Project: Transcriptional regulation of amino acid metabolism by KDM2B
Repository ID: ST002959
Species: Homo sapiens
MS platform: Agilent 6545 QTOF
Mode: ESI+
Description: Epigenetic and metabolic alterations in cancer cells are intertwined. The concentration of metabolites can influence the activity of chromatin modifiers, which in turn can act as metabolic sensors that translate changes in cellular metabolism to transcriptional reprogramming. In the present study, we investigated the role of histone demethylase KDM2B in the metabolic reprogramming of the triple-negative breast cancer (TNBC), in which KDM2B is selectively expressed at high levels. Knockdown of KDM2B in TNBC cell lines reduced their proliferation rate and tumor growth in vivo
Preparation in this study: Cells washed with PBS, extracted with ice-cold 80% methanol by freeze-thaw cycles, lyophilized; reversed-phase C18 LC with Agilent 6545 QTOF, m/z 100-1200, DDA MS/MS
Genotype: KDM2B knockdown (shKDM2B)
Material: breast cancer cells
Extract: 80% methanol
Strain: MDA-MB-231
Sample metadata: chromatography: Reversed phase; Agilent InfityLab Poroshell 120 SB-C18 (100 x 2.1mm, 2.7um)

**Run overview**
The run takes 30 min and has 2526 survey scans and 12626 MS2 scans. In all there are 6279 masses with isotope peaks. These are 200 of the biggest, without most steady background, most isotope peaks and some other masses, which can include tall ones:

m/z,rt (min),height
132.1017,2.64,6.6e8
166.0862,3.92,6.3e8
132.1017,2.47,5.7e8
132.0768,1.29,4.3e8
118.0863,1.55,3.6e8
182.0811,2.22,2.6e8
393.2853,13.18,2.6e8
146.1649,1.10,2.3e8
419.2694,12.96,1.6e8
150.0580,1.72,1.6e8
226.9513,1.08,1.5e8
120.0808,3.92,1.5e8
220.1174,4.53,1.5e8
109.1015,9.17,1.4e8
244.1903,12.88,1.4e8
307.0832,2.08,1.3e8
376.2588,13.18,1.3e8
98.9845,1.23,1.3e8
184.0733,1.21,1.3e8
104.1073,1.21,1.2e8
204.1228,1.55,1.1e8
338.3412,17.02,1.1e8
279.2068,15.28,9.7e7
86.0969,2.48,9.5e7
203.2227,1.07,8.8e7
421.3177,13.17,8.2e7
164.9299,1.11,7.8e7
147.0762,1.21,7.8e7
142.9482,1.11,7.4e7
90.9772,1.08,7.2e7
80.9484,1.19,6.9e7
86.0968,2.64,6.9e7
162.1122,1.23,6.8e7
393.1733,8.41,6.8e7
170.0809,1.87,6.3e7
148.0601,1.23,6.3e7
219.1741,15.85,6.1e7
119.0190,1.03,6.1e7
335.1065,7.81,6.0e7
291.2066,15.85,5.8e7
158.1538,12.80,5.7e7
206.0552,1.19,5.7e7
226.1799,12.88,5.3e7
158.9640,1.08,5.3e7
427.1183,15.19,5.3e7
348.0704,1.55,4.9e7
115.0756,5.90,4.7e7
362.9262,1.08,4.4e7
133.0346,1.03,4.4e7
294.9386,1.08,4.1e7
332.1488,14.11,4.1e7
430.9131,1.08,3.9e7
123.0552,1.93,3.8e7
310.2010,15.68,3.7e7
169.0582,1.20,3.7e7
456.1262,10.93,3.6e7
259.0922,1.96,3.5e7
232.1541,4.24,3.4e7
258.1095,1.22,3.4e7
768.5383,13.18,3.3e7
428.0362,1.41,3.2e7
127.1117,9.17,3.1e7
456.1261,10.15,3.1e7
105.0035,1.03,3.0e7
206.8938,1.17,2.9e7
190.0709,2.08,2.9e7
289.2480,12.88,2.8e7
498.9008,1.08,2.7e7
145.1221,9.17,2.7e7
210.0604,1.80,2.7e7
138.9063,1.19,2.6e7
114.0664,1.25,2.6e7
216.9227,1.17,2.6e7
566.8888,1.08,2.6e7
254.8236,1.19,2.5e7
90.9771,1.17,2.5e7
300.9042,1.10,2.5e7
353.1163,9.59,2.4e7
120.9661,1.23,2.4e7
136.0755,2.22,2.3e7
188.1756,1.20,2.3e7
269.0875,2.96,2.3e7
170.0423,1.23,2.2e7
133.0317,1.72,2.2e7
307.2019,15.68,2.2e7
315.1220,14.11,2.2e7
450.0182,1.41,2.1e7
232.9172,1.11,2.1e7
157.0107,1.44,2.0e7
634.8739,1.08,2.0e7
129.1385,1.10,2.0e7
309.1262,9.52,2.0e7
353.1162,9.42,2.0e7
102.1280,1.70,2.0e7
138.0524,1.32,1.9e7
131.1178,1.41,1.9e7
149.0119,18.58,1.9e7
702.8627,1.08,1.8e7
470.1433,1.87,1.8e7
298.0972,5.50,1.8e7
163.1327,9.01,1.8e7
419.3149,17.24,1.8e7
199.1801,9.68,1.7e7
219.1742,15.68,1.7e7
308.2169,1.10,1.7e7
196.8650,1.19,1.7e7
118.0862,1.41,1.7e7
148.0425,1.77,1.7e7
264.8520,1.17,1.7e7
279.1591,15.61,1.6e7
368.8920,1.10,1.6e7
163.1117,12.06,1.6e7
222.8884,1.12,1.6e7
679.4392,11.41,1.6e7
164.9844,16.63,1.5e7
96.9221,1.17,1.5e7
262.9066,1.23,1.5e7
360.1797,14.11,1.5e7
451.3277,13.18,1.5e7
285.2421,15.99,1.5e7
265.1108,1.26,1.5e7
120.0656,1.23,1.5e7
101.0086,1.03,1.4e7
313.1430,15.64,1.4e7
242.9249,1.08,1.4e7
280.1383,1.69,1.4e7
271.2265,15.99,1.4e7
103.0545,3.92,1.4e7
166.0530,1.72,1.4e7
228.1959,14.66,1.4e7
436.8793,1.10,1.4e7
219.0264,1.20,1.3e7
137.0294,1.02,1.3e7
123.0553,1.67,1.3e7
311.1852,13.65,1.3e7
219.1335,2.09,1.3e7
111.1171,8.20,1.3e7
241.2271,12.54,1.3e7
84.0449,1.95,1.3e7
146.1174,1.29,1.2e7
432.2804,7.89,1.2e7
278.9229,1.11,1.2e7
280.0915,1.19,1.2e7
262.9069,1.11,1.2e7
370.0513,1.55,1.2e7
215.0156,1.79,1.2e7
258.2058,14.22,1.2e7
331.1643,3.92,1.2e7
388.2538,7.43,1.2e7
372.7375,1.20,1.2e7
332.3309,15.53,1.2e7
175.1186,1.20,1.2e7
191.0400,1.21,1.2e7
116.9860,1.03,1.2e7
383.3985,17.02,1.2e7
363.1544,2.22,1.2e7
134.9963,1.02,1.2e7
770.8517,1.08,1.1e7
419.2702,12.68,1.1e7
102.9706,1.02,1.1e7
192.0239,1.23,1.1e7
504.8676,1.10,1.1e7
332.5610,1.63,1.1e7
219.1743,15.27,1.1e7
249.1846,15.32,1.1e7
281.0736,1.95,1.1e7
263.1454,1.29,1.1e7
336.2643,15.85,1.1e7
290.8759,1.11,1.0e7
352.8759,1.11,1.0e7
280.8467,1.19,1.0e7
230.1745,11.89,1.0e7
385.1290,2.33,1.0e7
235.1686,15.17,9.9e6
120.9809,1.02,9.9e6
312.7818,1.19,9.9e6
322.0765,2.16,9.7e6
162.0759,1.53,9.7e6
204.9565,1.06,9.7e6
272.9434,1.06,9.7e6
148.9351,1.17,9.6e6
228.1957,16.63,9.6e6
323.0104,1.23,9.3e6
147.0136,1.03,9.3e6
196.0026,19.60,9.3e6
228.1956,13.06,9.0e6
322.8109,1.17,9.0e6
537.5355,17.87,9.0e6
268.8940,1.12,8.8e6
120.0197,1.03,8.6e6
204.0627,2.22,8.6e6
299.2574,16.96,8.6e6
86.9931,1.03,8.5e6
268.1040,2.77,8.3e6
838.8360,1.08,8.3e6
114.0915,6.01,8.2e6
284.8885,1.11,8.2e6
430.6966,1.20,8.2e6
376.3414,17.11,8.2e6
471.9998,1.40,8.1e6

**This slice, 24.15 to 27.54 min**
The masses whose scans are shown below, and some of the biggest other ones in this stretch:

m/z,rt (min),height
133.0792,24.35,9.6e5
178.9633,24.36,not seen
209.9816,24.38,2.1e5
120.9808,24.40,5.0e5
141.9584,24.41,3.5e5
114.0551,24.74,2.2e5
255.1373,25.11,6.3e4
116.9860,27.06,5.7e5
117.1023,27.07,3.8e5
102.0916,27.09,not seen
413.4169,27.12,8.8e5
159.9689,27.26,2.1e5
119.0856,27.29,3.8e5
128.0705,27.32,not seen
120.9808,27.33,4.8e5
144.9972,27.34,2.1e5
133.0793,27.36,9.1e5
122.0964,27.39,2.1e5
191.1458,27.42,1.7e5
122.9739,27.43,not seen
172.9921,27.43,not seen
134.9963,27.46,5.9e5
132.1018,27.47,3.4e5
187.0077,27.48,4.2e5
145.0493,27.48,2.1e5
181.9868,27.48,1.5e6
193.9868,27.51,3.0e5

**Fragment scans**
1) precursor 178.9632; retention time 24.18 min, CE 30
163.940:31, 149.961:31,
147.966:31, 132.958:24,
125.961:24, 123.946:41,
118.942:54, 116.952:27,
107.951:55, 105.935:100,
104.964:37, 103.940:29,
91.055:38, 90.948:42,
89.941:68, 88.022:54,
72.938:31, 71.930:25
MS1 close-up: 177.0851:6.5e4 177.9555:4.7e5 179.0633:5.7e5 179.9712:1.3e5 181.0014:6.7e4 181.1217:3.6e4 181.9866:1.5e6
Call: Likely inorganic or metal-containing ion. (p = 0.80)

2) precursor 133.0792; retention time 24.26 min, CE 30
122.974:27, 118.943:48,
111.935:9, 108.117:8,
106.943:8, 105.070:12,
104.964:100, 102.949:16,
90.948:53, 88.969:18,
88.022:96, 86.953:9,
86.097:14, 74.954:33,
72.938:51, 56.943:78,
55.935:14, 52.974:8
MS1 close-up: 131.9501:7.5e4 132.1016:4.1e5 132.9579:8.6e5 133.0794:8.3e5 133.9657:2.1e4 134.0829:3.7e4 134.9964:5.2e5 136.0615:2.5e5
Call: Likely inorganic or metal-containing ion. (p = 0.80) The spectrum may be mixed.

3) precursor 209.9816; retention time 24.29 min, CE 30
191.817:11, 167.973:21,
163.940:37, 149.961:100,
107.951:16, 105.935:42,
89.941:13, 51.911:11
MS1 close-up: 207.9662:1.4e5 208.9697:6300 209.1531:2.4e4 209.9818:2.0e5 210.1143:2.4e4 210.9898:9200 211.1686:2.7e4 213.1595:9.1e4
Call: Likely inorganic or metal-containing ion. (p = 0.80)

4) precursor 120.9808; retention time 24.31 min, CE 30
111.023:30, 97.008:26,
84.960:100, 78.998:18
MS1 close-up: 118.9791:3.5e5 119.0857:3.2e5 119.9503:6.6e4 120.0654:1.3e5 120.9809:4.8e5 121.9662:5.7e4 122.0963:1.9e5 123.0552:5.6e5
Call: Likely inorganic or metal-containing ion. A better scan would help confirm this. (p = 0.78)

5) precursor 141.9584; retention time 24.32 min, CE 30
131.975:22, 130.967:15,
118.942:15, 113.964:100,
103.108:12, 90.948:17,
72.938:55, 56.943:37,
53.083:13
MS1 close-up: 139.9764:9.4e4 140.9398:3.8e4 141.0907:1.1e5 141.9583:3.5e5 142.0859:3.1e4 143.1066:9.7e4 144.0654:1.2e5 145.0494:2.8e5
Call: Likely inorganic or metal-containing ion. (p = 0.80)

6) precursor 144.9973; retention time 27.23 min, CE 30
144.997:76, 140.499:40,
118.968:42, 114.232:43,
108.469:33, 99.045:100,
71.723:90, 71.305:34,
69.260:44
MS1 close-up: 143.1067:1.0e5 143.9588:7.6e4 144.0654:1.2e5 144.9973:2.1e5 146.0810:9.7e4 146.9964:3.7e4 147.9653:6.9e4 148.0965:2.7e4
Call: Likely inorganic or metal-containing ion. A better scan would help confirm this. (p = 0.78)

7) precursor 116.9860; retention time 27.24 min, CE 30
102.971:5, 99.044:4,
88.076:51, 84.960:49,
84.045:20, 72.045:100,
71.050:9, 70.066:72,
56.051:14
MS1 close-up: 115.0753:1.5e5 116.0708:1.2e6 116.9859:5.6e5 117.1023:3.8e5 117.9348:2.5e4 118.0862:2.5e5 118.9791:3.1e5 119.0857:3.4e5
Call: Precursor loses CH4O to 84.960.

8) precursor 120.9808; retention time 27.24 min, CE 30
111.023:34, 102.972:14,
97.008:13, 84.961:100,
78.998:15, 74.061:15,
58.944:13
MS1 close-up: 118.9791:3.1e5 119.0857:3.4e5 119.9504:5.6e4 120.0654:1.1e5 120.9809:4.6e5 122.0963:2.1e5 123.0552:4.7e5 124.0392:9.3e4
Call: Likely calcium adduct ion: CaC2H4NONa+. (p = 0.73)

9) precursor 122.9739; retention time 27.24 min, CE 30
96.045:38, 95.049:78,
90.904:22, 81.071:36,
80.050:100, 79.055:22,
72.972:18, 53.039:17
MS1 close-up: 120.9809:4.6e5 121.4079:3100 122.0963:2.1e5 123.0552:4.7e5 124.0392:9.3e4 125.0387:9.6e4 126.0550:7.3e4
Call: Not annotated.

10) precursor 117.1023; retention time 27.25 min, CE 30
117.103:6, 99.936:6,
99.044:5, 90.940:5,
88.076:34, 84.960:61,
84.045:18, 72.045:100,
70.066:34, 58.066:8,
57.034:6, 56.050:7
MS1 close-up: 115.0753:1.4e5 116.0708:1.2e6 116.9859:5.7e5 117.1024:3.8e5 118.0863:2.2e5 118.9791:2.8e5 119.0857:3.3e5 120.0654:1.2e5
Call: C5H13N2O+; most likely C5H12N2O as [M+H]+. No structure assigned. (p = 0.90) The spectrum may be mixed.
Annotated peaks:
  56.050: C3H6N+ (loss of C2H7NO)
  57.034: C3H5O+ (loss of C2H8N2)
  58.066: C3H8N+ (loss of C2H5NO)
  70.066: C4H8N+ (loss of CH5NO)
  72.045: C3H6NO+ (loss of C2H7N)
  88.076: C4H10NO+ (loss of CH3N)
  117.103: C5H13N2O+ (precursor)
Ranked candidates for C5H12N2O [M+H]+:
  Tetramethylurea, CN(C)C(=O)N(C)C, p=0.56
  something else, p=0.44

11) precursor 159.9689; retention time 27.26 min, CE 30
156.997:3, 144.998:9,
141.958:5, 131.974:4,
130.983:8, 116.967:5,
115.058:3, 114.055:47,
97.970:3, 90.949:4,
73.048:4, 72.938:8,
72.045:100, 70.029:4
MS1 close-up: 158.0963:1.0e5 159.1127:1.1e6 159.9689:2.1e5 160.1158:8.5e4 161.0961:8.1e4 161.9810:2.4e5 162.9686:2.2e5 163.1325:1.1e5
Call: Likely inorganic or metal-containing ion. A better scan would help confirm this. (p = 0.78)

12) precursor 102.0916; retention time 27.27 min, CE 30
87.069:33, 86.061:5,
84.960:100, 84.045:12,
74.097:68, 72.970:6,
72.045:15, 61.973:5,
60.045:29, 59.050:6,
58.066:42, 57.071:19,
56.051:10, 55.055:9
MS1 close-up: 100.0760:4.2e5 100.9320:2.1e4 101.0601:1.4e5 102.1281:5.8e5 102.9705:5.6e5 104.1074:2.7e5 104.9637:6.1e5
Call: Tentative composition C5H12NO+. (p = 0.84).
Annotated peaks:
  55.055: C4H7+ (loss of CH5NO)
  56.051: C3H6N+ (loss of C2H6O)
  57.071: C4H9+ (loss of CH3NO)
  58.066: C3H8N+ (loss of C2H4O)
  59.050: C3H7O+ (loss of C2H5N)
  60.045: C2H6NO+ (loss of C3H6)
  72.045: C3H6NO+ (loss of C2H6)
  74.097: C4H12N+ (loss of CO)
  86.061: C4H8NO+ (loss of CH4)

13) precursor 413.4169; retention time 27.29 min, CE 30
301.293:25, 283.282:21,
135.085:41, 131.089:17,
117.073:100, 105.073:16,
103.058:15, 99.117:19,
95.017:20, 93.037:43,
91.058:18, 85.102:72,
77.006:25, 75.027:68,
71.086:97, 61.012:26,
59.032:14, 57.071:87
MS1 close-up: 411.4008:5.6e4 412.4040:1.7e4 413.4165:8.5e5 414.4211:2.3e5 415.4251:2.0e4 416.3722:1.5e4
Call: Small ions: 99.117 C7H15+, 85.102 C6H13+, 71.086 C5H11+.

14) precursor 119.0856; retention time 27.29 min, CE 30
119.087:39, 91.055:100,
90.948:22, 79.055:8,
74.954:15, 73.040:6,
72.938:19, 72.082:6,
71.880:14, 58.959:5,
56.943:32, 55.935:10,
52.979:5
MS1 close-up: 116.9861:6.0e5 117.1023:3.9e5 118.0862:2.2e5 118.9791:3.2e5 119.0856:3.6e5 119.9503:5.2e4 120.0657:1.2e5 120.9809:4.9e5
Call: Composition C9H11+; not identified further. May be an in-source fragment.

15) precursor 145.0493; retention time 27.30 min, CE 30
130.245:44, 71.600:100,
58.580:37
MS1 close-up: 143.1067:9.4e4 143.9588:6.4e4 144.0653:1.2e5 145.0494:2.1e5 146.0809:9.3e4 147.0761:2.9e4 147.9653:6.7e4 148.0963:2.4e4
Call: Composition C6H9O4+; not identified further. A better scan would help confirm this. Much of the strong signal is not assigned to this ion.

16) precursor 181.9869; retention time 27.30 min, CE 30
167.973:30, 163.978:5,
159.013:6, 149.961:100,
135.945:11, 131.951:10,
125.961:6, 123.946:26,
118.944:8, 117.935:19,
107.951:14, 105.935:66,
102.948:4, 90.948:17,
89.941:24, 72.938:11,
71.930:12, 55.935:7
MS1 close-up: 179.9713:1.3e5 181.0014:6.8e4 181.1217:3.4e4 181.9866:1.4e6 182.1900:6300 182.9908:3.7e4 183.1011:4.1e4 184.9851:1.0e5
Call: Likely inorganic or metal-containing ion. (p = 0.80)

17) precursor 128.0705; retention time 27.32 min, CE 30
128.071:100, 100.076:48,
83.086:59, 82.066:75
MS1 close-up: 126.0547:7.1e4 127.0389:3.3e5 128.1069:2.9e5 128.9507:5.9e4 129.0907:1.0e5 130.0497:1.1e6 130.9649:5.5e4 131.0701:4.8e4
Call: C6H10NO2+; most likely C6H9NO2 as [M+H]+. No structure assigned. (p = 0.78).
Annotated peaks:
  82.066: C5H8N+ (loss of CH2O2)
  100.076: C5H10NO+ (loss of CO)
  128.071: C6H10NO2+ (precursor)
Ranked candidates:
  3,5-dimethyl-2,3-dihydro-1,4-oxazin-6-one, CC1=NC(C)COC1=O as [M+H]+, p=0.12
  O=C(O)C1CCC(O)CN1 as [M+H-H2O]+, p=0.03
  something else, p=0.85

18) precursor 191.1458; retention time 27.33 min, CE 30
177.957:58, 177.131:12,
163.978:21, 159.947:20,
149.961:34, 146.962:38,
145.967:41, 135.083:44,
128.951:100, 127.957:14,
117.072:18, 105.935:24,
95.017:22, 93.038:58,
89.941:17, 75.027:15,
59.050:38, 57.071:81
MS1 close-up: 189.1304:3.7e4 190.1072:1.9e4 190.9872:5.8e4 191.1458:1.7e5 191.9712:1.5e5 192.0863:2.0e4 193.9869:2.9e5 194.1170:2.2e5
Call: Precursor loses C4H8 to 135.083.

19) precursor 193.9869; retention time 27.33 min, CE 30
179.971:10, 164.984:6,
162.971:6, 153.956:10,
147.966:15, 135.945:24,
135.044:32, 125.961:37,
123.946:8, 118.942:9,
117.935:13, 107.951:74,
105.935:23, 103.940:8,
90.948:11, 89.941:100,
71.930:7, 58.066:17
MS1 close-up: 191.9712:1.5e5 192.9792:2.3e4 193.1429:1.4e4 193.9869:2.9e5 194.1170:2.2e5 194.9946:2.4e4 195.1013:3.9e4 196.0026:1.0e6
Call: Likely inorganic or metal-containing ion. (p = 0.80)

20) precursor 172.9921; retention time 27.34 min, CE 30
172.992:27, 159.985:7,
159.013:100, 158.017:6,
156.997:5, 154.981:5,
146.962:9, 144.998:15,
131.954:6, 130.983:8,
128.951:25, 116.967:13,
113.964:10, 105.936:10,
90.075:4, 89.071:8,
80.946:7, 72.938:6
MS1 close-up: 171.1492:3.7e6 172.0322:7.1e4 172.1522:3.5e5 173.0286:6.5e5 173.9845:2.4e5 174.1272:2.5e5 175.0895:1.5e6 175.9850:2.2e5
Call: Likely inorganic or metal-containing ion. (p = 0.80)

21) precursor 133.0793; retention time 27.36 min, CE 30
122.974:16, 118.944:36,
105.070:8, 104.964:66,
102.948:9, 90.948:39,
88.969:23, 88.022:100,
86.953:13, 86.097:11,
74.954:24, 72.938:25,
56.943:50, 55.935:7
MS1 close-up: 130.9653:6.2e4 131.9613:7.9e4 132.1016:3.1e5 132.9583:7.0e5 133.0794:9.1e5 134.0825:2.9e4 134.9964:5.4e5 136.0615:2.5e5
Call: Tentative composition C5H13N2S+. Much of the strong signal is not assigned to this ion.

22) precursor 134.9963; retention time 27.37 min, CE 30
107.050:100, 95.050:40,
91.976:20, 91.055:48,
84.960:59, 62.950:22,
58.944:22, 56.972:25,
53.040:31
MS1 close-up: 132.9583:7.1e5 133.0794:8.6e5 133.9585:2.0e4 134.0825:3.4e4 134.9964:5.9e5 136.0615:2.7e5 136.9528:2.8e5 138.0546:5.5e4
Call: No confident match or formula.

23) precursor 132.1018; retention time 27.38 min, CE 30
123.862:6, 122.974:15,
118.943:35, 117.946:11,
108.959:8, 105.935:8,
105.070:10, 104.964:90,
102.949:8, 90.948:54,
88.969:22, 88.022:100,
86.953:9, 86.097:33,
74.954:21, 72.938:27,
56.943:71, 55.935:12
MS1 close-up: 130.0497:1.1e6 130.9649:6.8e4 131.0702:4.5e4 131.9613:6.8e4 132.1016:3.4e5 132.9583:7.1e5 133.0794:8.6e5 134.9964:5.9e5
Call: Composition C6H14NO2+; not identified further. Much of the strong signal is not assigned to this ion.

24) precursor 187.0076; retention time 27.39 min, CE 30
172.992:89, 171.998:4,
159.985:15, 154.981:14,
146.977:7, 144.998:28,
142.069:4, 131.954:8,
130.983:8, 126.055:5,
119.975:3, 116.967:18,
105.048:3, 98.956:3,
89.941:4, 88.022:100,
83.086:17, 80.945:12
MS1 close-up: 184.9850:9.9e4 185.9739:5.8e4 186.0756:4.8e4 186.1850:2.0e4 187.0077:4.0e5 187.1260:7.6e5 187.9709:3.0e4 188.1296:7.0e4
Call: No annotation. The spectrum may be mixed.

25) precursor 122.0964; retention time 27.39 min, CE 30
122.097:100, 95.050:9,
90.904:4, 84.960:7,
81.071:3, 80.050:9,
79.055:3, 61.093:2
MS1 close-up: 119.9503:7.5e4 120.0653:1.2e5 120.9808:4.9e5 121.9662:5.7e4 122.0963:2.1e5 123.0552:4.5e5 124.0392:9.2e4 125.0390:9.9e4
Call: Composition C8H12N+; not identified further.

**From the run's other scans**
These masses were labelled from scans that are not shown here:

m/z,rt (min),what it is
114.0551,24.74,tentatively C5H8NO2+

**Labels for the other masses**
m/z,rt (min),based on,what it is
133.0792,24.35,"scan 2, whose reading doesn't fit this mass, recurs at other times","not assigned (perhaps background, or a peak's tail)"
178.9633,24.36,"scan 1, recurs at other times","probably an inorganic or metal-containing ion (not in the survey scan, so doubtful) (perhaps background, or a peak's tail)"
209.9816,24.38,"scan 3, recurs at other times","probably an inorganic or metal-containing ion (perhaps background, or a peak's tail)"
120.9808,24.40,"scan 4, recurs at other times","probably an inorganic or metal-containing ion (perhaps background, or a peak's tail)"
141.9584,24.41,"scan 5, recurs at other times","probably an inorganic or metal-containing ion (perhaps background, or a peak's tail)"
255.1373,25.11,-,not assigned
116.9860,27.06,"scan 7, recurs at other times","not assigned (perhaps background, or a peak's tail)"
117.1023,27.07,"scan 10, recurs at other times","probably C5H12N2O [M+H]+ (the spectrum may be mixed) (perhaps background, or a peak's tail)"
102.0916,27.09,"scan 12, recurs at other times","tentatively C5H12NO+ (not in the survey scan, so doubtful) (perhaps background, or a peak's tail)"
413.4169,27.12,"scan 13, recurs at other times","not assigned (perhaps background, or a peak's tail)"
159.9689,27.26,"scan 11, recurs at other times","probably an inorganic or metal-containing ion (perhaps background, or a peak's tail)"
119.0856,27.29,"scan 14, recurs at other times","probably C9H11+ (perhaps background, or a peak's tail)"
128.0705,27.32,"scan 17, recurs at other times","probably C6H9NO2 [M+H]+ (not in the survey scan, so doubtful) (perhaps background, or a peak's tail)"
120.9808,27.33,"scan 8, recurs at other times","probably a calcium adduct ion (perhaps background, or a peak's tail)"
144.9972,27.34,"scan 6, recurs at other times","probably an inorganic or metal-containing ion (perhaps background, or a peak's tail)"
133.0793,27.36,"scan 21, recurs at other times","tentatively C5H13N2S+ (the spectrum may be mixed) (perhaps background, or a peak's tail)"
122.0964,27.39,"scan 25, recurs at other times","probably C8H12N+ (perhaps background, or a peak's tail)"
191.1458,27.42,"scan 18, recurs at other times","not assigned (perhaps background, or a peak's tail)"
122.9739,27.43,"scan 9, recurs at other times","not assigned (perhaps background, or a peak's tail)"
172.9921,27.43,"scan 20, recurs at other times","probably an inorganic or metal-containing ion (not in the survey scan, so doubtful) (perhaps background, or a peak's tail)"
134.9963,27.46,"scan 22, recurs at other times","not assigned (perhaps background, or a peak's tail)"
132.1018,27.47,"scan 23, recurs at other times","probably C6H14NO2+ (the spectrum may be mixed) (perhaps background, or a peak's tail)"
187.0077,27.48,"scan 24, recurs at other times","not assigned (perhaps background, or a peak's tail)"
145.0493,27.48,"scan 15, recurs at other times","probably C6H9O4+ (the spectrum may be mixed) (perhaps background, or a peak's tail)"
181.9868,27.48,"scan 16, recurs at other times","probably an inorganic or metal-containing ion (perhaps background, or a peak's tail)"
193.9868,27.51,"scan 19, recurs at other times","probably an inorganic or metal-containing ion (perhaps background, or a peak's tail)"